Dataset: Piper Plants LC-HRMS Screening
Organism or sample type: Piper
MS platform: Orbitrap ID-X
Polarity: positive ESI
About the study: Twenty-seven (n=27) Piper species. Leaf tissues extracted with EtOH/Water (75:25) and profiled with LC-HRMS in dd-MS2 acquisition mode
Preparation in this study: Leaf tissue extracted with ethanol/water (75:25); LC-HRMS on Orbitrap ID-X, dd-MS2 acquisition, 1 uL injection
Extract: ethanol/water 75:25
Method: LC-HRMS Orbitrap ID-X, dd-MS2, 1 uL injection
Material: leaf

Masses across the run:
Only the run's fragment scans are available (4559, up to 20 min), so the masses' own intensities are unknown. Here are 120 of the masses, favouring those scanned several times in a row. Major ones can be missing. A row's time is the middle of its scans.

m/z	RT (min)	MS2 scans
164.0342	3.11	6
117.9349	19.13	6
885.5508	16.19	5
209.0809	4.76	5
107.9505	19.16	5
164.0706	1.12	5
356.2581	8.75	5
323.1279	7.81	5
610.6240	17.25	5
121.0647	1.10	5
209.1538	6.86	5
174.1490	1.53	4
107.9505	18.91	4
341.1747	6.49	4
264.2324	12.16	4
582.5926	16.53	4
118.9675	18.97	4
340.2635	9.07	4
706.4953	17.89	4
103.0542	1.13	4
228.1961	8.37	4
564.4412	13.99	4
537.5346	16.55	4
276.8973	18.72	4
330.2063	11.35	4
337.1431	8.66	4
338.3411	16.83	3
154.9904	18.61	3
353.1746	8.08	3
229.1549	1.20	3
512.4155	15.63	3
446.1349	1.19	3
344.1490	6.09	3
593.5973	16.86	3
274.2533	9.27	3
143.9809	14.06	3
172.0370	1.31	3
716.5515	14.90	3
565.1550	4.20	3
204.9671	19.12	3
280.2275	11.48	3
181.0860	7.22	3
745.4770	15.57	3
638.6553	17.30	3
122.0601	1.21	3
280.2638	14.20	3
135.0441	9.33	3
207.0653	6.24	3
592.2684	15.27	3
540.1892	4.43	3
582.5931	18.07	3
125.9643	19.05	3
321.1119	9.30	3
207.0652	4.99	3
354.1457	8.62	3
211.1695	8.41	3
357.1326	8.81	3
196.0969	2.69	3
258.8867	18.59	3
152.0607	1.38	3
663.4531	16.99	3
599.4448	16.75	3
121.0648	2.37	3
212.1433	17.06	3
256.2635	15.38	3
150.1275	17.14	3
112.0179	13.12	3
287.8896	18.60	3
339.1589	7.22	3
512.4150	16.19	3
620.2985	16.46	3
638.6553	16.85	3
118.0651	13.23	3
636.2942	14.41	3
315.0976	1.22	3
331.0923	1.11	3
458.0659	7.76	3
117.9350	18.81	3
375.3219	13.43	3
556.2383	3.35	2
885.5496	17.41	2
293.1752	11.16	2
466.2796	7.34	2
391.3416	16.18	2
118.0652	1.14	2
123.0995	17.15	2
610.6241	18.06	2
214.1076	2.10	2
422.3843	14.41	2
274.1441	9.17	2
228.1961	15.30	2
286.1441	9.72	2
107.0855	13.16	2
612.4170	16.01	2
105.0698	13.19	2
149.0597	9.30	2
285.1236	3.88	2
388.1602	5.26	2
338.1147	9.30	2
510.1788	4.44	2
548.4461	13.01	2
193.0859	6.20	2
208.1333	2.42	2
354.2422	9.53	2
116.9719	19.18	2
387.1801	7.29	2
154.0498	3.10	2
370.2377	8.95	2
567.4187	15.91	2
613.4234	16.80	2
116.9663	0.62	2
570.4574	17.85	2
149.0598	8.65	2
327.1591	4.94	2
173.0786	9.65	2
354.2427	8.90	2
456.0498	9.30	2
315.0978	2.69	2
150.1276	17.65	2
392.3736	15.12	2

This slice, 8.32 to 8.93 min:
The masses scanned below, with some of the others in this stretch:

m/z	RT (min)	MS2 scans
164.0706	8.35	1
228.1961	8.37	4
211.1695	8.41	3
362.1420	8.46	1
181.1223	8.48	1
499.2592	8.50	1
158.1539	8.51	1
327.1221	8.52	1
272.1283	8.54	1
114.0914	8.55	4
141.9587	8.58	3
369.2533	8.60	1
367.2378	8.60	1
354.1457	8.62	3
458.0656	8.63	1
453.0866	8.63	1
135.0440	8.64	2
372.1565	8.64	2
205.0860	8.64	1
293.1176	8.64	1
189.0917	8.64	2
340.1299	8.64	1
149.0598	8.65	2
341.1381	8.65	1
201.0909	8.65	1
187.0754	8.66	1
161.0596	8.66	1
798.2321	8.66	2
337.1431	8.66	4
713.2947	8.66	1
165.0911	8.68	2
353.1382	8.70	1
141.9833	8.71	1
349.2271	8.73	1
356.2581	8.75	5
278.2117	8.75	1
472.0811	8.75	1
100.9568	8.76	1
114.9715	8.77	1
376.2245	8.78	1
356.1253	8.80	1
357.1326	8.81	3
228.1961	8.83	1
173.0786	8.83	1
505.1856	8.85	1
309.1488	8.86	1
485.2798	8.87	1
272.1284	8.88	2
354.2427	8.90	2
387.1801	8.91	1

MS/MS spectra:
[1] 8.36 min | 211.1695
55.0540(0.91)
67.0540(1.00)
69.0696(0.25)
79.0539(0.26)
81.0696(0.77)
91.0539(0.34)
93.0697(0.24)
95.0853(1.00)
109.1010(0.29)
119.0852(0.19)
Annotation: The ion is C13H23O2+. Estimated probability 1.00.
Fragment ions:
55.0540 C4H7+ (loss of C9H16O2)
67.0540 C5H7+ (loss of C8H16O2)
69.0696 C5H9+ (loss of C8H14O2)
79.0539 C6H7+ (loss of C7H16O2)
81.0696 C6H9+ (loss of C7H14O2)
91.0539 C7H7+
93.0697 C7H9+ (loss of C6H14O2)
95.0853 C7H11+ (loss of C6H12O2)
109.1010 C8H13+ (loss of C5H10O2)

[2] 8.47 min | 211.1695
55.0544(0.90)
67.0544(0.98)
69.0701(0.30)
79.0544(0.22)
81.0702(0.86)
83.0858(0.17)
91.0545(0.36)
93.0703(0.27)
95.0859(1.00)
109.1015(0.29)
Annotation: Probably FA 13:1;O, C13H24O3, as [M+H-H2O]+. Estimated probability 0.71.
Fragment ions:
55.0544 C4H7+ (loss of C9H16O2)
67.0544 C5H7+ (loss of C8H16O2)
69.0701 C5H9+ (loss of C8H14O2)
79.0544 C6H7+ (loss of C7H16O2)
81.0702 C6H9+ (loss of C7H14O2)
83.0858 C6H11+ (loss of C7H12O2)
91.0545 C7H7+
93.0703 C7H9+ (loss of C6H14O2)
95.0859 C7H11+ (loss of C6H12O2)
109.1015 C8H13+ (loss of C5H10O2)

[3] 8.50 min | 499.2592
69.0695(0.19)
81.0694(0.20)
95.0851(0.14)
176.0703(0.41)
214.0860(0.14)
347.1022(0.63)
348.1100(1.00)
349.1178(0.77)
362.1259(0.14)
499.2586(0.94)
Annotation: Low-mass fragments fit 95.0851 C7H11+, 81.0694 C6H9+, 69.0695 C5H9+. Candidate ion formulas, none certain: C31H35N2O4+, score 0.48.

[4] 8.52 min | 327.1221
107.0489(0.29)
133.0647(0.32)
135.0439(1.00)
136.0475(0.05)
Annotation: [M+H]+ of C19H18O5; a weak lead is O=C1OCC(Cc2ccc3c(c2)OCO3)C1Cc1cccc(O)c1 or something close to it. Estimated probability 0.52. Likely class: Furanoid lignans.
Fragment ions:
107.0489 C7H7O+
133.0647 C9H9O+ (loss of C10H10O4)
135.0439 C8H7O2+ (loss of C11H12O3)

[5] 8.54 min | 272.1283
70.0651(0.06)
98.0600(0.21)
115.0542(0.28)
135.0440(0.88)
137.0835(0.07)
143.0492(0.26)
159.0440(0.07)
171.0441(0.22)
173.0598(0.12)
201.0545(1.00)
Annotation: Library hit: Piperyline; C16H17NO3; [M+H]+; O=C(C=CC=Cc1ccc2c(c1)OCO2)N1CCCC1. Belongs to Organoheterocyclic compounds > Benzodioxoles.
Fragment ions:
98.0600 C5H8NO+ (piece *C(=O)N1CCCC1)
115.0542 C9H7+ (loss of C7H11NO3)
135.0440 C8H7O2+ (loss of C8H11NO)
143.0492 C10H7O+ (loss of C6H11NO2)
159.0440 C10H7O2+ (loss of C6H11NO)
171.0441 C11H7O2+ (loss of C5H11NO)
173.0598 C11H9O2+ (piece *C=CC=Cc1ccc2c(c1)OCO2)
201.0545 C12H9O3+ (piece *C(=O)C=CC=Cc1ccc2c(c1)OCO2)

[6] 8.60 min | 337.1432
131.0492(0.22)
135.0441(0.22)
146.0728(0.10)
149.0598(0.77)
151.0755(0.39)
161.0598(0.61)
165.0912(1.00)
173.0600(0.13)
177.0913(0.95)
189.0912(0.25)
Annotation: The ion is C21H21O4+. Estimated probability 0.97.
Fragment ions:
131.0492 C9H7O+
135.0441 C8H7O2+
149.0598 C9H9O2+ (loss of C12H12O2)
151.0755 C9H11O2+ (loss of C12H10O2)
161.0598 C10H9O2+ (loss of C11H12O2)
165.0912 C10H13O2+ (loss of C11H8O2)
173.0600 C11H9O2+ (loss of C10H12O2)
177.0913 C11H13O2+ (loss of C10H8O2)
189.0912 C12H13O2+ (loss of C9H8O2)

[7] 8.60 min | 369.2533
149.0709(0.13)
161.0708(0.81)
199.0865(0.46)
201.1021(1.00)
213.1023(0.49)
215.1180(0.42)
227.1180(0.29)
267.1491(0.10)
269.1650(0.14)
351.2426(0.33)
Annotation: Ion C23H33N2O2+, likely [M+H]+ of C23H32N2O2; structure open. Estimated probability 0.76.
Fragment ions:
149.0709 C8H9N2O+
161.0708 C9H9N2O+
199.0865 C12H11N2O+ (loss of C11H22O)
201.1021 C12H13N2O+ (loss of C11H20O)
213.1023 C13H13N2O+ (loss of C10H20O)
215.1180 C13H15N2O+ (loss of C10H18O)
227.1180 C14H15N2O+ (loss of C9H18O)
267.1491 C17H19N2O+ (loss of C6H14O)
269.1650 C17H21N2O+ (loss of C6H12O)
351.2426 C23H31N2O+ (loss of H2O)

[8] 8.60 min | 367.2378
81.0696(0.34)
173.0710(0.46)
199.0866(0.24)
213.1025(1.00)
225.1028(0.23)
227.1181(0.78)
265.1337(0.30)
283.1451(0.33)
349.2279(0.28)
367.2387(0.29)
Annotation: Ion C23H31N2O2+, likely [M+H]+ of C23H30N2O2; structure open. Estimated probability 0.76.
Ranked candidates for C23H30N2O2 [M+H]+:
23% CCC(=O)N(c1ccccc1)C1CCN(CC(O)c2ccccc2)CC1C
77% none of these
Fragment ions:
81.0696 C6H9+
173.0710 C10H9N2O+ (loss of C13H22O)
199.0866 C12H11N2O+ (loss of C11H20O)
213.1025 C13H13N2O+ (loss of C10H18O)
227.1181 C14H15N2O+ (loss of C9H16O)
265.1337 C17H17N2O+ (loss of C6H14O)
349.2279 C23H29N2O+ (loss of H2O)
367.2387 C23H31N2O2+ (precursor)

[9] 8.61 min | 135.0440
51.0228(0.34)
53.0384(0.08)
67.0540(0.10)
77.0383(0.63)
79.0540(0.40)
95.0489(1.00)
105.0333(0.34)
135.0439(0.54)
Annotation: The ion is C8H7O2+. May be an in-source fragment. Estimated probability 1.00.
Fragment ions:
51.0228 C4H3+ (loss of C4H4O2)
53.0384 C4H5+ (loss of C4H2O2)
77.0383 C6H5+ (loss of C2H2O2)
79.0540 C6H7+ (loss of C2O2)
105.0333 C7H5O+ (loss of CH2O)
135.0439 C8H7O2+ (precursor)

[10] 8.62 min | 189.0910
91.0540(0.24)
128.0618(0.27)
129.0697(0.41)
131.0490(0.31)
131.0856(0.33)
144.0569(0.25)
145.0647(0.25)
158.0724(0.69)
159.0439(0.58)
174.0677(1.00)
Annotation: The ion is C12H13O2+. Estimated probability 1.00.
Fragment ions:
91.0540 C7H7+ (loss of C5H6O2)
128.0618 C10H8+•
129.0697 C10H9+ (loss of C2H4O2)
131.0490 C9H7O+ (loss of C3H6O)
131.0856 C10H11+ (loss of C2H2O2)
144.0569 C10H8O+•
145.0647 C10H9O+ (loss of C2H4O)
158.0724 C11H10O+•
159.0439 C10H7O2+ (loss of C2H6)
174.0677 C11H10O2+•

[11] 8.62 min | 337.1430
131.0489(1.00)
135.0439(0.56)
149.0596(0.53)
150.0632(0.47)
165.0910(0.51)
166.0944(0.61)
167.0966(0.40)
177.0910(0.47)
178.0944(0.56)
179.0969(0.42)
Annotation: Ion formula probably C21H21O4+. Another ion of the same compound would help confirm this. Estimated probability 0.86.
Fragment ions:
131.0489 C9H7O+
135.0439 C8H7O2+
149.0596 C9H9O2+ (loss of C12H12O2)
165.0910 C10H13O2+ (loss of C11H8O2)
177.0910 C11H13O2+ (loss of C10H8O2)

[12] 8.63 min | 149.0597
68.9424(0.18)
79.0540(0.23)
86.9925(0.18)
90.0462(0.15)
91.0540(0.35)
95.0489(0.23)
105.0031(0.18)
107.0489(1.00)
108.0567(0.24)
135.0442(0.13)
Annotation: The ion is C9H9O2+. Estimated probability 1.00.
Ranked candidates for C9H10O3 [M+H-H2O]+:
15% 3,4-Dimethoxybenzaldehyde, COc1ccc(C=O)cc1OC
85% none of these
Fragment ions:
79.0540 C6H7+ (loss of C3H2O2)
90.0462 C7H6+•
91.0540 C7H7+ (loss of C2H2O2)
95.0489 C6H7O+ (loss of C3H2O)
107.0489 C7H7O+ (loss of C2H2O)
108.0567 C7H8O+•
135.0442 C8H7O2+ (loss of CH2)

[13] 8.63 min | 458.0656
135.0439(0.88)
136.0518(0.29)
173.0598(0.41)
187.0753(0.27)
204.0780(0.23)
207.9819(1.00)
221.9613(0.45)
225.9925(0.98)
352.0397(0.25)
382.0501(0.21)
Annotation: Candidate ion formulas, none certain: C20H16N3O8S+, score 0.24.

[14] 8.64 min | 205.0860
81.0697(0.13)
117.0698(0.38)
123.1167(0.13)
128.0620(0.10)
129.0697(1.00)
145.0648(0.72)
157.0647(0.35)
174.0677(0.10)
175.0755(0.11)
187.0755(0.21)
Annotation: The ion is C12H13O3+. Estimated probability 1.00.
Fragment ions:
81.0697 C6H9+ (loss of C6H4O3)
117.0698 C9H9+ (loss of C3H4O3)
129.0697 C10H9+ (loss of C2H4O3)
145.0648 C10H9O+ (loss of C2H4O2)
157.0647 C11H9O+ (loss of CH4O2)
175.0755 C11H11O2+ (loss of CH2O)
187.0755 C12H11O2+ (loss of H2O)

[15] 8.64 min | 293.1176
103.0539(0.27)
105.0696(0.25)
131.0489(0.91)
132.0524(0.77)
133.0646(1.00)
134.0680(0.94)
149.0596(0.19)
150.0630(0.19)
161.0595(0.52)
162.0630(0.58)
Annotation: The ion is C19H17O3+. Another ion of the same compound would help confirm this. Estimated probability 0.92.
Fragment ions:
103.0539 C8H7+ (loss of C11H10O3)
105.0696 C8H9+ (loss of C11H8O3)
131.0489 C9H7O+ (loss of C10H10O2)
133.0646 C9H9O+ (loss of C10H8O2)
149.0596 C9H9O2+ (loss of C10H8O)
161.0595 C10H9O2+ (loss of C9H8O)

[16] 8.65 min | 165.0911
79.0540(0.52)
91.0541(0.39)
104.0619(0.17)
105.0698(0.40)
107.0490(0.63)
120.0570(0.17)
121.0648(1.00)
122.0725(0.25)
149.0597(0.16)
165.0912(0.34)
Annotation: The ion is C10H13O2+. May be an in-source fragment. Estimated probability 1.00.
Fragment ions:
79.0540 C6H7+ (loss of C4H6O2)
91.0541 C7H7+ (loss of C3H6O2)
104.0619 C8H8+•
105.0698 C8H9+ (loss of C2H4O2)
107.0490 C7H7O+ (loss of C3H6O)
120.0570 C8H8O+•
121.0648 C8H9O+ (loss of C2H4O)
122.0725 C8H10O+•
149.0597 C9H9O2+ (loss of CH4)
165.0912 C10H13O2+ (precursor)

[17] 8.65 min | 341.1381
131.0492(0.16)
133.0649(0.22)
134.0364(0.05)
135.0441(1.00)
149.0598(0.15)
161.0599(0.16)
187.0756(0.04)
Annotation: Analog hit: Knemolic acid B | O=C(O)c1c(O)cccc1CCCCCCc1ccc2c(c1)OCO2 | [M+H-H2O]+ | delta +15.9949 | +O. That gives C20H21O5+. Probably an extra oxygen (hydroxylated or oxidized form); the site is not known. The scaffold is a hypothesis.
Fragment ions:
131.0492 C9H7O+
133.0649 C9H9O+
135.0441 C8H7O2+
149.0598 C9H9O2+ (loss of C11H12O3)
161.0599 C10H9O2+ (loss of C10H12O3)
187.0756 C12H11O2+ (loss of C8H10O3)

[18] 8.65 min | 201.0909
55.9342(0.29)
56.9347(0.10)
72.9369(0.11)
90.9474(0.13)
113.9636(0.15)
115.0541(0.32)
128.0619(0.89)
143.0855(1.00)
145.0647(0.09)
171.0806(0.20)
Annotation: The ion is C13H13O2+. Estimated probability 0.99.
Fragment ions:
115.0541 C9H7+ (loss of C4H6O2)
128.0619 C10H8+•
143.0855 C11H11+ (loss of C2H2O2)
145.0647 C10H9O+ (loss of C3H4O)
171.0806 C12H11O+ (loss of CH2O)

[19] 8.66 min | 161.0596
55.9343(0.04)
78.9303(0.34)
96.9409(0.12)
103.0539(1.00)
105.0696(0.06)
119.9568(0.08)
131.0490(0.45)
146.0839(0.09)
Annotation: The ion is C10H9O2+. May be an in-source fragment. Estimated probability 1.00.
Fragment ions:
103.0539 C8H7+ (loss of C2H2O2)
105.0696 C8H9+ (loss of C2O2)
131.0490 C9H7O+ (loss of CH2O)

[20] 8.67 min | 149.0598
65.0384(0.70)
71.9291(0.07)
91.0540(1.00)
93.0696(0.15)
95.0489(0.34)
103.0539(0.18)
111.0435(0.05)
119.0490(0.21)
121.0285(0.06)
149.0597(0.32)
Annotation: The ion is C9H9O2+. Estimated probability 1.00.
Fragment ions:
65.0384 C5H5+ (loss of C4H4O2)
91.0540 C7H7+ (loss of C2H2O2)
93.0696 C7H9+ (loss of C2O2)
95.0489 C6H7O+ (loss of C3H2O)
103.0539 C8H7+ (loss of CH2O2)
111.0435 C6H7O2+ (loss of C3H2)
119.0490 C8H7O+ (loss of CH2O)
121.0285 C7H5O2+ (loss of C2H4)
149.0597 C9H9O2+ (precursor)

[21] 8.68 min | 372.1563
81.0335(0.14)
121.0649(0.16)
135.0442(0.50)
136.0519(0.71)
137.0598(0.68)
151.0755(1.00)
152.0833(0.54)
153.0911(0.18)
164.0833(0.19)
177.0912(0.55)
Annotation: Low-mass fragments fit 153.0911 C9H13O2+, 151.0755 C9H11O2+, 137.0598 C8H9O2+, 121.0649 C8H9O+, 81.0335 C5H5O+. Candidate ion formulas, none certain: C17H27NO6P+, score 0.36; C19H22N3O5+, score 0.14.

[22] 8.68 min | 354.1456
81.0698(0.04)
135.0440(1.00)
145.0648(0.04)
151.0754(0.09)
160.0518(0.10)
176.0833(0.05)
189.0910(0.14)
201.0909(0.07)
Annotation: Candidate ion formulas, none certain: C16H21FN3O5+, score 0.79; C19H20N3O4+, score 0.15. If right, neutral C16H20FN3O5, [M+H]+. Under C16H21FN3O5+: fragment formulas: 176.0833 C6H11FN3O2+, 160.0518 C5H7FN3O2+, 81.0698 C6H9+.

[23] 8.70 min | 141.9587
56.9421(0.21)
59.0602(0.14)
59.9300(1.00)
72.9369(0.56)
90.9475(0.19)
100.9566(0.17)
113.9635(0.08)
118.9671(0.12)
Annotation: Likely inorganic or metal-containing ion. Estimated probability 0.80.

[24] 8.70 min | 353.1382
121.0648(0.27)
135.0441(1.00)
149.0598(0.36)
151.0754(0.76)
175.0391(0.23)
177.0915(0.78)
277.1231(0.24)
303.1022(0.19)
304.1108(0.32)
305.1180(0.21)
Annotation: The ion is C21H21O5+. Estimated probability 1.00.
Fragment ions:
121.0648 C8H9O+
135.0441 C8H7O2+
149.0598 C9H9O2+
151.0754 C9H11O2+
175.0391 C10H7O3+ (loss of C11H14O2)
177.0915 C11H13O2+ (loss of C10H8O3)
303.1022 C20H15O3+

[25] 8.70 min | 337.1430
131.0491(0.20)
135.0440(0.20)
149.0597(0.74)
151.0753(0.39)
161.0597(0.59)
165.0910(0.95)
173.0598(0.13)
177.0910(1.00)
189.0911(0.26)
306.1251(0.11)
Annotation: The ion is C21H21O4+. Estimated probability 0.97.
Fragment ions:
131.0491 C9H7O+
135.0440 C8H7O2+
149.0597 C9H9O2+ (loss of C12H12O2)
151.0753 C9H11O2+ (loss of C12H10O2)
161.0597 C10H9O2+ (loss of C11H12O2)
165.0910 C10H13O2+ (loss of C11H8O2)
173.0598 C11H9O2+ (loss of C10H12O2)
177.0910 C11H13O2+ (loss of C10H8O2)
189.0911 C12H13O2+ (loss of C9H8O2)
306.1251 C20H18O3+•

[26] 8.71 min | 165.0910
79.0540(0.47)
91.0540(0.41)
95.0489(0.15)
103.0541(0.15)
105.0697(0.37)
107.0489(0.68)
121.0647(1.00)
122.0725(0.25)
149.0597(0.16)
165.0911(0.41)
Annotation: The ion is C10H13O2+. Estimated probability 1.00.
Fragment ions:
79.0540 C6H7+ (loss of C4H6O2)
91.0540 C7H7+ (loss of C3H6O2)
95.0489 C6H7O+ (loss of C4H6O)
103.0541 C8H7+ (loss of C2H6O2)
105.0697 C8H9+ (loss of C2H4O2)
107.0489 C7H7O+ (loss of C3H6O)
121.0647 C8H9O+ (loss of C2H4O)
122.0725 C8H10O+•
149.0597 C9H9O2+ (loss of CH4)
165.0911 C10H13O2+ (precursor)

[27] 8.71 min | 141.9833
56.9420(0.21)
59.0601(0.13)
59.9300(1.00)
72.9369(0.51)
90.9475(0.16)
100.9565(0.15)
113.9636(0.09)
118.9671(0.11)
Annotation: Likely inorganic or metal-containing ion. Estimated probability 0.80.

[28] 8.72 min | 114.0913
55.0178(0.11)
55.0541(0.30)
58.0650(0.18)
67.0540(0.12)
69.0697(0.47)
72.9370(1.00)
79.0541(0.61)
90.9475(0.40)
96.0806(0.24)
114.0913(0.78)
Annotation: Ion C6H12NO+, likely [M+H]+ of C6H11NO; structure open. Estimated probability 0.79.
Ranked candidates:
12% Caprolactam, OC1=NCCCCC1 as [M+H]+
4% Aminocaproic acid, NCCCCCC(=O)O as [M+H-H2O]+
4% Leucine, CC(C)CC(N)C(=O)O as [M+H-H2O]+
3% 3-iminohexan-2-one, CCCC(=N)C(C)=O as [M+H]+
77% none of these
Fragment ions:
55.0178 C3H3O+ (loss of C3H9N)
55.0541 C4H7+ (loss of C2H5NO)
58.0650 C3H8N+ (loss of C3H4O)
67.0540 C5H7+ (loss of CH5NO)
69.0697 C5H9+ (loss of CH3NO)
79.0541 C6H7+ (loss of H2O + NH3)
96.0806 C6H10N+ (loss of H2O)
114.0913 C6H12NO+ (precursor)

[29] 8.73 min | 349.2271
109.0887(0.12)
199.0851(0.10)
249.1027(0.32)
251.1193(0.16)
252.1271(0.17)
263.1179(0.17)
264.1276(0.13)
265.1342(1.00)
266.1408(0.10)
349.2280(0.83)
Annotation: Ion formula probably C23H29N2O+.

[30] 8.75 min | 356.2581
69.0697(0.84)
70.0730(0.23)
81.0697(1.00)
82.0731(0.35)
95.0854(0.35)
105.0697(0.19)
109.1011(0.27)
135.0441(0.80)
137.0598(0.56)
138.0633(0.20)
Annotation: Ion C23H34NO2+, likely [M+H]+ of C23H33NO2; structure open. Estimated probability 0.79.
Ranked candidates for C23H33NO2 [M+H]+:
18% CC(C)=CCCC(C)=CCCC(C)=CC=NCCc1ccc(O)c(O)c1 (in silico)
82% none of these
Fragment ions:
69.0697 C5H9+
81.0697 C6H9+
95.0854 C7H11+
105.0697 C8H9+
109.1011 C8H13+
135.0441 C8H7O2+
137.0598 C8H9O2+

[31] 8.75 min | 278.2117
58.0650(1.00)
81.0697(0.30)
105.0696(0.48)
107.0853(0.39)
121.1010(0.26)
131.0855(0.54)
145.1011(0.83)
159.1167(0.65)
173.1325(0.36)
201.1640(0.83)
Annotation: The ion is C17H28NO2+. Estimated probability 0.99.
Fragment ions:
58.0650 C3H8N+
81.0697 C6H9+ (loss of C11H19NO2)
105.0696 C8H9+ (loss of C9H19NO2)
107.0853 C8H11+ (loss of C9H17NO2)
121.1010 C9H13+ (loss of C8H15NO2)
131.0855 C10H11+ (loss of C7H17NO2)
145.1011 C11H13+ (loss of C6H15NO2)
159.1167 C12H15+ (loss of C5H13NO2)
173.1325 C13H17+ (loss of C4H11NO2)
201.1640 C15H21+ (loss of C2H7NO2)

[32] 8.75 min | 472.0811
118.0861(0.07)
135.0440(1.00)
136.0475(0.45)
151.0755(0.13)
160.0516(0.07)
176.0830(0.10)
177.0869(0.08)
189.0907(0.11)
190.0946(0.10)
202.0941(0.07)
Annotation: Low-mass fragments fit 151.0755 C9H11O2+, 118.0861 C5H12NO2+.

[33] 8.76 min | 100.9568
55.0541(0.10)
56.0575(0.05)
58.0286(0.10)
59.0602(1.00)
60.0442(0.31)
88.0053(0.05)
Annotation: No confident match or formula.

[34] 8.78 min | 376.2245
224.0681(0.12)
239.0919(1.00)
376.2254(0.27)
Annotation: Ion C23H31NNaO2+, likely [M+Na]+ of C23H31NO2; structure open. Estimated probability 0.70.
Fragment ions:
224.0681 C12H11NNaO2+ (loss of C11H20)
239.0919 C13H14NNaO2+•
376.2254 C23H31NNaO2+ (precursor)

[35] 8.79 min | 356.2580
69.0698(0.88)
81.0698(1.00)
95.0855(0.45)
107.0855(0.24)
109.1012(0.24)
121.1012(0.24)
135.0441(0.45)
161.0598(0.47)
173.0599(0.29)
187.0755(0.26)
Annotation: Ion C23H34NO2+, likely [M+H]+ of C23H33NO2; structure open. Estimated probability 0.94. Likely class: Prenol lipids.
Fragment ions:
69.0698 C5H9+
81.0698 C6H9+
95.0855 C7H11+
107.0855 C8H11+
109.1012 C8H13+
121.1012 C9H13+
135.0441 C8H7O2+
161.0598 C10H9O2+ (loss of C13H25N)
173.0599 C11H9O2+ (loss of C12H25N)
187.0755 C12H11O2+ (loss of C11H23N)

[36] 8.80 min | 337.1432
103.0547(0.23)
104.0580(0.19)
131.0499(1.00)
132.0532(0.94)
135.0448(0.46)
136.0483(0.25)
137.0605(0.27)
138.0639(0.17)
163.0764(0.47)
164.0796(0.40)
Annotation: The ion is C21H21O4+. A better scan would help confirm this.

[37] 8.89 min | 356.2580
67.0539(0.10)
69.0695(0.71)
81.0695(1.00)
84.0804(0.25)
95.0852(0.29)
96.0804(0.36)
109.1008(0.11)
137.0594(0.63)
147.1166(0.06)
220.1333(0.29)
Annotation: Ion C23H34NO2+, likely [M+H]+ of C23H33NO2; structure open. Estimated probability 0.82.
Ranked candidates for C23H33NO2 [M+H]+:
18% CC(C)=CCCC(C)=CCCC(C)=CC=NCCc1ccc(O)c(O)c1 (in silico)
82% none of these
Fragment ions:
67.0539 C5H7+
69.0695 C5H9+
81.0695 C6H9+
84.0804 C5H10N+
95.0852 C7H11+
96.0804 C6H10N+
109.1008 C8H13+
137.0594 C8H9O2+
147.1166 C11H15+
220.1333 C13H18NO2+ (loss of C10H16)

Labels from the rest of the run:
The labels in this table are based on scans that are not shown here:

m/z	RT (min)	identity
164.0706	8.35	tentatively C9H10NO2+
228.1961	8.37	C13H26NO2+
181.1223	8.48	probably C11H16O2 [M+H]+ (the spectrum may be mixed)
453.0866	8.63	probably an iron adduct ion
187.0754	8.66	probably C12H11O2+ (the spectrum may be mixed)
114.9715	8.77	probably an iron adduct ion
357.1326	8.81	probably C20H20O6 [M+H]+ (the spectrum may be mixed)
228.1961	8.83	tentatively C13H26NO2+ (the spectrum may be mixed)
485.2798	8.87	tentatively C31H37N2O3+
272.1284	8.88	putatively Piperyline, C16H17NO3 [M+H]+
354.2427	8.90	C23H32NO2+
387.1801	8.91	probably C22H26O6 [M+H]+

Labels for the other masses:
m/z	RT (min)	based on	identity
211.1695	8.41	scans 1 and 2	likely FA 13:1;O, C13H24O3 [M+H-H2O]+
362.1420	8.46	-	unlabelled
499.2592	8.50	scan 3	unlabelled
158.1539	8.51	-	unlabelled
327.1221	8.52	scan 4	tentatively O=C1OCC(Cc2ccc3c(c2)OCO3)C1Cc1cccc(O)c1 or an isomer, C19H18O5 [M+H]+
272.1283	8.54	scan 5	putatively Piperyline, C16H17NO3 [M+H]+
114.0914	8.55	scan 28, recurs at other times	probably C6H11NO [M+H]+ (perhaps background, or a peak's tail)
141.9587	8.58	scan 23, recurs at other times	probably an inorganic or metal-containing ion (perhaps background, or a peak's tail)
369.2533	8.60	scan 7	probably C23H32N2O2 [M+H]+
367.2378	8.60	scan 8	probably C23H30N2O2 [M+H]+
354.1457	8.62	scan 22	unlabelled
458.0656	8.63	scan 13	unlabelled
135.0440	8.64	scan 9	C8H7O2+
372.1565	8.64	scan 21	unlabelled
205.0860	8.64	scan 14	C12H13O3+
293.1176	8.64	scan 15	probably C19H17O3+
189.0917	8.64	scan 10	C12H13O2+
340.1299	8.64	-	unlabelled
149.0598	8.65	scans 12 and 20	C9H9O2+
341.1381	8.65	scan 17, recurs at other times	C20H21O5+ (perhaps background, or a peak's tail)
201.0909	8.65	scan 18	C13H13O2+
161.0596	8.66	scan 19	C10H9O2+
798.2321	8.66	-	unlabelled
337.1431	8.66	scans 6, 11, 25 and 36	C21H21O4+
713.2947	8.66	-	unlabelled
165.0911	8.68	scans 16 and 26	C10H13O2+
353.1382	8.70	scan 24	C21H21O5+
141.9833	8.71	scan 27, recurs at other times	probably an inorganic or metal-containing ion (perhaps background, or a peak's tail)
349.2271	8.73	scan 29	tentatively C23H29N2O+
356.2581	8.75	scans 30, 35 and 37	probably C23H33NO2 [M+H]+
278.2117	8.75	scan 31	C17H28NO2+
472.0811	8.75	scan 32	unlabelled
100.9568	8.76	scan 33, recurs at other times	unlabelled (perhaps background, or a peak's tail)
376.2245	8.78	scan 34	probably C23H31NO2 [M+Na]+
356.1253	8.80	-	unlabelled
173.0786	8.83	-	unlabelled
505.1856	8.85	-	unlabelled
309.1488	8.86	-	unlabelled